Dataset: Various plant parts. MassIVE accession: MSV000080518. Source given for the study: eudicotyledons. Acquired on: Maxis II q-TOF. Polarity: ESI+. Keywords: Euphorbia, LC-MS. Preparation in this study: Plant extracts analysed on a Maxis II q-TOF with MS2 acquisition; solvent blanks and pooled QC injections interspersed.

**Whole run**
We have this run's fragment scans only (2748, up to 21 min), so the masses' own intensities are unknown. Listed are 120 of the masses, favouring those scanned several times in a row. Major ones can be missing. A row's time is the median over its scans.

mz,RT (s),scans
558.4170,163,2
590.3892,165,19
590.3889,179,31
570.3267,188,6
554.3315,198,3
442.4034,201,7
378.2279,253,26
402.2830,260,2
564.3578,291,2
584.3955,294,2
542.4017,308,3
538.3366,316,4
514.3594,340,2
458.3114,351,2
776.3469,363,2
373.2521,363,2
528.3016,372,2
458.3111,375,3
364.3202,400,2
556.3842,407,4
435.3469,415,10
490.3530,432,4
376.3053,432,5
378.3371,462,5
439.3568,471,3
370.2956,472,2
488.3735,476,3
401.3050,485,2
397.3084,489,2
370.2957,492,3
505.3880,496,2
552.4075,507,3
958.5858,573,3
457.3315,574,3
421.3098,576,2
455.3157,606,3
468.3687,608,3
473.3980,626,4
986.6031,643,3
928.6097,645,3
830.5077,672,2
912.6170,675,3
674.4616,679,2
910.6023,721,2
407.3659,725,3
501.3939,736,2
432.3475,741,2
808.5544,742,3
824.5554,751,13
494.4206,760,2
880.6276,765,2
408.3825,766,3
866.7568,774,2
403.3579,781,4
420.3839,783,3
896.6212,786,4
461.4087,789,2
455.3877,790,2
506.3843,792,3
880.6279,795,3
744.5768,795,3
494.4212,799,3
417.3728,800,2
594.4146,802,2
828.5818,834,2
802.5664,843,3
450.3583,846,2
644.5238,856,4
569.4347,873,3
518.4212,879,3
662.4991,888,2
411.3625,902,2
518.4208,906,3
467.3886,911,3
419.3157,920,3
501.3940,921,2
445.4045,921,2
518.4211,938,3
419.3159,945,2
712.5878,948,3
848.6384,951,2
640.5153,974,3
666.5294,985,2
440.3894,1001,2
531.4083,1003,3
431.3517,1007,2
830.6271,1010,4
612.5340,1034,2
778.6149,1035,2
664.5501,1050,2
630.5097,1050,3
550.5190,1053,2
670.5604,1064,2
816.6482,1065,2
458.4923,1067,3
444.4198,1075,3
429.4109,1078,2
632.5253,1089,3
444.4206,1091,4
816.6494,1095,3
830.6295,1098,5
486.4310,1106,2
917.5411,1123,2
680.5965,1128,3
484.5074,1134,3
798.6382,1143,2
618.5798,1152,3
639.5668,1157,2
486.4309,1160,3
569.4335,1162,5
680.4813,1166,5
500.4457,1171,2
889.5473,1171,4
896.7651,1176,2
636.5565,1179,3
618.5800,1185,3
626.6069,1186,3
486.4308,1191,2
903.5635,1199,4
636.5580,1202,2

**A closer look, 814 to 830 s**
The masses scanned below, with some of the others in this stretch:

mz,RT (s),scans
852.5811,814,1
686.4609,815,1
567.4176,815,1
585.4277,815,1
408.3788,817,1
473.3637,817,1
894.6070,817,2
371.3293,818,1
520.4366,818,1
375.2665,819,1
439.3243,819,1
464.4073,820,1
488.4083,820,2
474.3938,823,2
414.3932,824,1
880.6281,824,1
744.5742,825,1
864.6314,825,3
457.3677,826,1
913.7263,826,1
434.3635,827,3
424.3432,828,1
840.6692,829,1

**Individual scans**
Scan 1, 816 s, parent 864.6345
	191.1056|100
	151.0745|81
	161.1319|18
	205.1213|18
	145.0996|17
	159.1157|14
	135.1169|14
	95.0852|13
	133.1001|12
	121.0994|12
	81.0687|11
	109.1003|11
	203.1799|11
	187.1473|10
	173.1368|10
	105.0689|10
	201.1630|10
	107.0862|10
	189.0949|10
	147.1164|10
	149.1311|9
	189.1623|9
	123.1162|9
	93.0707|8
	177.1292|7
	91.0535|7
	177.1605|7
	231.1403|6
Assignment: Fragments with one fitting formula: 107.0862 C8H11+, 95.0852 C7H11+, 91.0535 C7H7+.

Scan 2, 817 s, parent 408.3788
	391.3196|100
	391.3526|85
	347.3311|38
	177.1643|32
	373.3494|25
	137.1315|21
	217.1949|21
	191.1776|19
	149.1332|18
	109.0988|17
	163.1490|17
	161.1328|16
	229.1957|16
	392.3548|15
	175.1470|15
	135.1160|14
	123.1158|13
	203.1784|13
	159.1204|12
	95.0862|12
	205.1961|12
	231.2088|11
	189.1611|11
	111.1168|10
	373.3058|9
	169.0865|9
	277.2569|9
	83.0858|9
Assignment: Neutral losses: NH3 to 391.3526. Fragments with one fitting formula: 169.0865 C9H13O3+, 111.1168 C8H15+, 83.0858 C6H11+.

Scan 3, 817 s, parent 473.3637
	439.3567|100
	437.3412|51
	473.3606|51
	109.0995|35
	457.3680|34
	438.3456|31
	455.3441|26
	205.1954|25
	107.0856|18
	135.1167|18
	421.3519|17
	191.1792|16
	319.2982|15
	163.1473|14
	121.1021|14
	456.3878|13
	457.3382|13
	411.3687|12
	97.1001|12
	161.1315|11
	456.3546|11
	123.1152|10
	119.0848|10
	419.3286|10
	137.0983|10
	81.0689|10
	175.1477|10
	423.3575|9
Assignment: Ion formula probably C30H49O4+. Another ion of the same compound would help confirm this.

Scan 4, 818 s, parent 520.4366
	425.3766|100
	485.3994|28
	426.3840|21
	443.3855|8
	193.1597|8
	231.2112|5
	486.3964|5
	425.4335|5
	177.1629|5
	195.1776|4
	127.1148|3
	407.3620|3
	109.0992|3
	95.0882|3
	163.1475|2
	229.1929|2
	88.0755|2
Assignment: Ion C32H58NO4+, likely [M+NH4]+ of C32H54O4; structure open. Confidence 0.94. Class: Prenol lipids.
Assigned peaks: 177.1629 C13H21+; 231.2112 C17H27+; 425.3766 C30H49O+; 426.3840 C30H50O+•; 485.3994 C32H53O3+ (H2O + NH3 lost)

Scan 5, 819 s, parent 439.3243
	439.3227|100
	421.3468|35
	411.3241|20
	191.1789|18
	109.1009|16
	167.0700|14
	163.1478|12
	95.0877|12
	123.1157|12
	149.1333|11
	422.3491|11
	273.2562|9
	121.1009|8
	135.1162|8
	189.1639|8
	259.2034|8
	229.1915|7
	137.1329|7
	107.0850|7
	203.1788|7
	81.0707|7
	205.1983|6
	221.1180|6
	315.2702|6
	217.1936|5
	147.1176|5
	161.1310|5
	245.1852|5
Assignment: Fragments with one fitting formula: 137.1329 C10H17+, 109.1009 C8H13+, 107.0850 C8H11+.

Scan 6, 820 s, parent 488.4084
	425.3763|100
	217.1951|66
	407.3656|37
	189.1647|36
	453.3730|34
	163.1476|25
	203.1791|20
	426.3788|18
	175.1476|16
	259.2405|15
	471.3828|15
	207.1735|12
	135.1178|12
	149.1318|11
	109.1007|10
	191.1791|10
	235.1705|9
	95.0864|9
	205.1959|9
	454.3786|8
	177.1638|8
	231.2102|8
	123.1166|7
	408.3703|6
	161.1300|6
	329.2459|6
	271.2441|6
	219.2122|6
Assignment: Ion formula C31H54NO3+; adduct and structure open. Confidence 0.96.
Assigned peaks: 95.0864 C7H11+; 109.1007 C8H13+; 177.1638 C13H21+; 189.1647 C14H21+; 191.1791 C14H23+; 205.1959 C15H25+; 207.1735 C14H23O+; 217.1951 C16H25+; 231.2102 C17H27+; 329.2459 C22H33O2+; 407.3656 C30H47+; 425.3763 C30H49O+ (CH5NO2 lost); 453.3730 C31H49O2+ (H2O + NH3 lost); 471.3828 C31H51O3+ (NH3 lost)

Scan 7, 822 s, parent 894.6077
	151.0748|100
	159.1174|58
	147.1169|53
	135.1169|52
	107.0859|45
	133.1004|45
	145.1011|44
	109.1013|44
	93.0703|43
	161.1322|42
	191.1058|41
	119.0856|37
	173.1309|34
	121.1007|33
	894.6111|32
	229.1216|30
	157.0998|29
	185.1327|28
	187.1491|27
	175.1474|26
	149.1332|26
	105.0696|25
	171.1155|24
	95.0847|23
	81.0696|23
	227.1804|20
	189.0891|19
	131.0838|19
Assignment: Fragments with one fitting formula: 145.1011 C11H13+, 119.0856 C9H11+, 109.1013 C8H13+, 107.0859 C8H11+, 105.0696 C8H9+, 93.0703 C7H9+, 81.0696 C6H9+.

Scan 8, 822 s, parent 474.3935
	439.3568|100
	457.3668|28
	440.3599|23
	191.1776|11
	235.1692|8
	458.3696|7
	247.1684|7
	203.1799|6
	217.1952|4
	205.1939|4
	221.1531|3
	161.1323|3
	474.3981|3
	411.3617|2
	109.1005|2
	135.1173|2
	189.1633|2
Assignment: Ion formula C30H52NO3+; adduct and structure open. Confidence 1.00.
Assigned peaks: 235.1692 C15H23O2+; 247.1684 C16H23O2+; 439.3568 C30H47O2+ (H2O + NH3 lost); 457.3668 C30H49O3+ (NH3 lost); 474.3981 precursor

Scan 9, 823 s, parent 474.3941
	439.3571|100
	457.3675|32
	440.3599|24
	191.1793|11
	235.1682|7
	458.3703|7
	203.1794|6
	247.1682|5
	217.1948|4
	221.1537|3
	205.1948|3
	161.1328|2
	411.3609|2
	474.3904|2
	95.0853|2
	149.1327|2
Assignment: Ion formula C30H52NO3+; adduct and structure open. Confidence 1.00.
Assigned peaks: 191.1793 C14H23+; 217.1948 C16H25+; 235.1682 C15H23O2+; 247.1682 C16H23O2+; 439.3571 C30H47O2+ (H2O + NH3 lost); 457.3675 C30H49O3+ (NH3 lost); 474.3904 precursor

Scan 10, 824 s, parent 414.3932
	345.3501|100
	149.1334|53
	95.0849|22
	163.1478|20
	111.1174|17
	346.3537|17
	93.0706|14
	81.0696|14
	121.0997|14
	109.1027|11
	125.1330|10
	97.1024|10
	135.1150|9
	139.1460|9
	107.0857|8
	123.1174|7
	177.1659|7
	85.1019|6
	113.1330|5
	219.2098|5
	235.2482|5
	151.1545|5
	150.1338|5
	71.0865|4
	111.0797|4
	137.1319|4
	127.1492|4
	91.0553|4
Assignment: Fragments with one fitting formula: 125.1330 C9H17+, 113.1330 C8H17+, 111.1174 C8H15+, 107.0857 C8H11+, 95.0849 C7H11+, 93.0706 C7H9+, 85.1019 C6H13+, 81.0696 C6H9+.

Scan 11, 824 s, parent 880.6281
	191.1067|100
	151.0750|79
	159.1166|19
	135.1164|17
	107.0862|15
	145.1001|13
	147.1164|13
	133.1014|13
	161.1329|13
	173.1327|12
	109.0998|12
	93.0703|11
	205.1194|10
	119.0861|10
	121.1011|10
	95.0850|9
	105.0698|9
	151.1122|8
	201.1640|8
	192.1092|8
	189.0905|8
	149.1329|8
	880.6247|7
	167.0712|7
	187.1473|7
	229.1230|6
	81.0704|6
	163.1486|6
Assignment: Fragments with one fitting formula: 173.1327 C13H17+, 151.1122 C10H15O+, 119.0861 C9H11+, 107.0862 C8H11+, 105.0698 C8H9+, 95.0850 C7H11+, 93.0703 C7H9+, 81.0704 C6H9+.

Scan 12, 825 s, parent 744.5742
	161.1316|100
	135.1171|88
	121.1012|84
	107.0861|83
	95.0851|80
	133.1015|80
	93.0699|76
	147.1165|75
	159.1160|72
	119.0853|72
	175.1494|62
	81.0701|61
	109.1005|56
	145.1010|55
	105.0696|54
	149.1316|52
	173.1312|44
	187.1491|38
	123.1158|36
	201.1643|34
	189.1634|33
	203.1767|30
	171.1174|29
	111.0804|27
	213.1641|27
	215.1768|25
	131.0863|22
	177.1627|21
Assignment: Ion formula probably C45H78NO7+. Confidence 0.67.
Assigned peaks: 81.0701 C6H9+; 93.0699 C7H9+; 95.0851 C7H11+; 105.0696 C8H9+; 107.0861 C8H11+; 109.1005 C8H13+; 111.0804 C7H11O+; 119.0853 C9H11+; 131.0863 C10H11+; 145.1010 C11H13+; 171.1174 C13H15+; 189.1634 C14H21+; 201.1643 C15H21+; 213.1641 C16H21+

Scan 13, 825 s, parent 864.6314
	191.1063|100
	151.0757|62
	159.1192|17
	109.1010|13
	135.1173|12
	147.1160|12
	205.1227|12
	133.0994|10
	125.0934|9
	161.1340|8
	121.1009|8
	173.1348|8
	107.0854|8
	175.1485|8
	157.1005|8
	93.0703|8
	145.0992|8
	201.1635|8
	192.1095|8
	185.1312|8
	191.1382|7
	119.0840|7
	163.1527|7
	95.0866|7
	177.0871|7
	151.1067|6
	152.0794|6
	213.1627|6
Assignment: Fragments with one fitting formula: 157.1005 C12H13+, 151.0757 C9H11O2+, 109.1010 C8H13+, 107.0854 C8H11+, 93.0703 C7H9+.

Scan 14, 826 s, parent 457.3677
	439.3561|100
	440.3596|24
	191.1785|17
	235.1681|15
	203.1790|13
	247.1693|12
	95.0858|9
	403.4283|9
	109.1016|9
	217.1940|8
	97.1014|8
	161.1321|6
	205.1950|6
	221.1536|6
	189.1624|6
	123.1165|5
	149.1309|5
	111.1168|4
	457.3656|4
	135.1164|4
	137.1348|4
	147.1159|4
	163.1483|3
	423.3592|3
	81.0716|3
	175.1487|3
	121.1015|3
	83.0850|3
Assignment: Ion formula C30H49O3+; adduct and structure open. Confidence 1.00.
Assigned peaks: 95.0858 C7H11+; 97.1014 C7H13+; 109.1016 C8H13+; 111.1168 C8H15+; 191.1785 C14H23+; 205.1950 C15H25+; 217.1940 C16H25+; 221.1536 C14H21O2+; 235.1681 C15H23O2+; 247.1693 C16H23O2+; 439.3561 C30H47O2+ (H2O lost); 457.3656 precursor

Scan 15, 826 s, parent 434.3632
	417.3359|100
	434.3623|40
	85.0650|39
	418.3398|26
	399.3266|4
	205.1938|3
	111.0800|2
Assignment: Ion formula probably C27H48NO3+. Confidence 0.55.
Assigned peaks: 85.0650 C5H9O+; 399.3266 C27H43O2+ (H2O + NH3 lost); 417.3359 C27H45O3+ (NH3 lost); 434.3623 precursor

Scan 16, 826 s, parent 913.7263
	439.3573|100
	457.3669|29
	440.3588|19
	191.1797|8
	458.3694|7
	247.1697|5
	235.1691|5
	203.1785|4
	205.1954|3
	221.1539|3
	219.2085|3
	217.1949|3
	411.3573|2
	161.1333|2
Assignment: Ion formula C60H97O6+; adduct and structure open. Confidence 0.95.
Assigned peaks: 191.1797 C14H23+; 235.1691 C15H23O2+; 247.1697 C16H23O2+; 439.3573 C30H47O2+; 457.3669 C30H49O3+

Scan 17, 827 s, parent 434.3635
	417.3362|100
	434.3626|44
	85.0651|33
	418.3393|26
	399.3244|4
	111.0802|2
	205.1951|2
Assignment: Ion formula probably C27H48NO3+. Confidence 0.55.
Assigned peaks: 85.0651 C5H9O+; 399.3244 C27H43O2+ (H2O + NH3 lost); 417.3362 C27H45O3+ (NH3 lost); 434.3626 precursor

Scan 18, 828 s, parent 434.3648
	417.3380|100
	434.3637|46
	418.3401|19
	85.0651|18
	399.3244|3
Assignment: Ion formula probably C27H48NO3+. Confidence 0.55.
Assigned peaks: 85.0651 C5H9O+; 417.3380 C27H45O3+ (NH3 lost); 434.3637 precursor

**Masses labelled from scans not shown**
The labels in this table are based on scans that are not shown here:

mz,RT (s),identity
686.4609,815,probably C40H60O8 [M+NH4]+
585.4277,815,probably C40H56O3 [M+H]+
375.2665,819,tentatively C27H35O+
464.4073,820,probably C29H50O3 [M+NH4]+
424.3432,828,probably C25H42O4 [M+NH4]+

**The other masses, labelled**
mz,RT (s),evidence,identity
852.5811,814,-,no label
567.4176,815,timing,probably [M+H-H2O]+ of the molecule that gives 585.4277 (C40H56O3)
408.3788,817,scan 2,no label
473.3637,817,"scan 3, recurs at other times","tentatively C30H49O4+ (perhaps background, or a peak's tail)"
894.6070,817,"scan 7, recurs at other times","no label (perhaps background, or a peak's tail)"
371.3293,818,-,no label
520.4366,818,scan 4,probably C32H54O4 [M+NH4]+
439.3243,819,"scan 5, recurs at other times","no label (perhaps background, or a peak's tail)"
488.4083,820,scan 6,C31H54NO3+
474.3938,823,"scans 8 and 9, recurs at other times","C30H52NO3+ (perhaps background, or a peak's tail)"
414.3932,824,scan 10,no label
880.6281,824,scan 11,no label
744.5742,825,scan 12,tentatively C45H78NO7+
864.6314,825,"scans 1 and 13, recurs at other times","no label (perhaps background, or a peak's tail)"
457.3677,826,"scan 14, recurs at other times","C30H49O3+ (perhaps background, or a peak's tail)"
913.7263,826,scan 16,C60H97O6+
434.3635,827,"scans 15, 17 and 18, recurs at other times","tentatively C27H48NO3+ (perhaps background, or a peak's tail)"
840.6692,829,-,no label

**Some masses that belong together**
- At 815 s, 2 masses probably come from one molecule, C40H56O3: 585.4277 [M+H]+ and 567.4176 [M+H-H2O]+.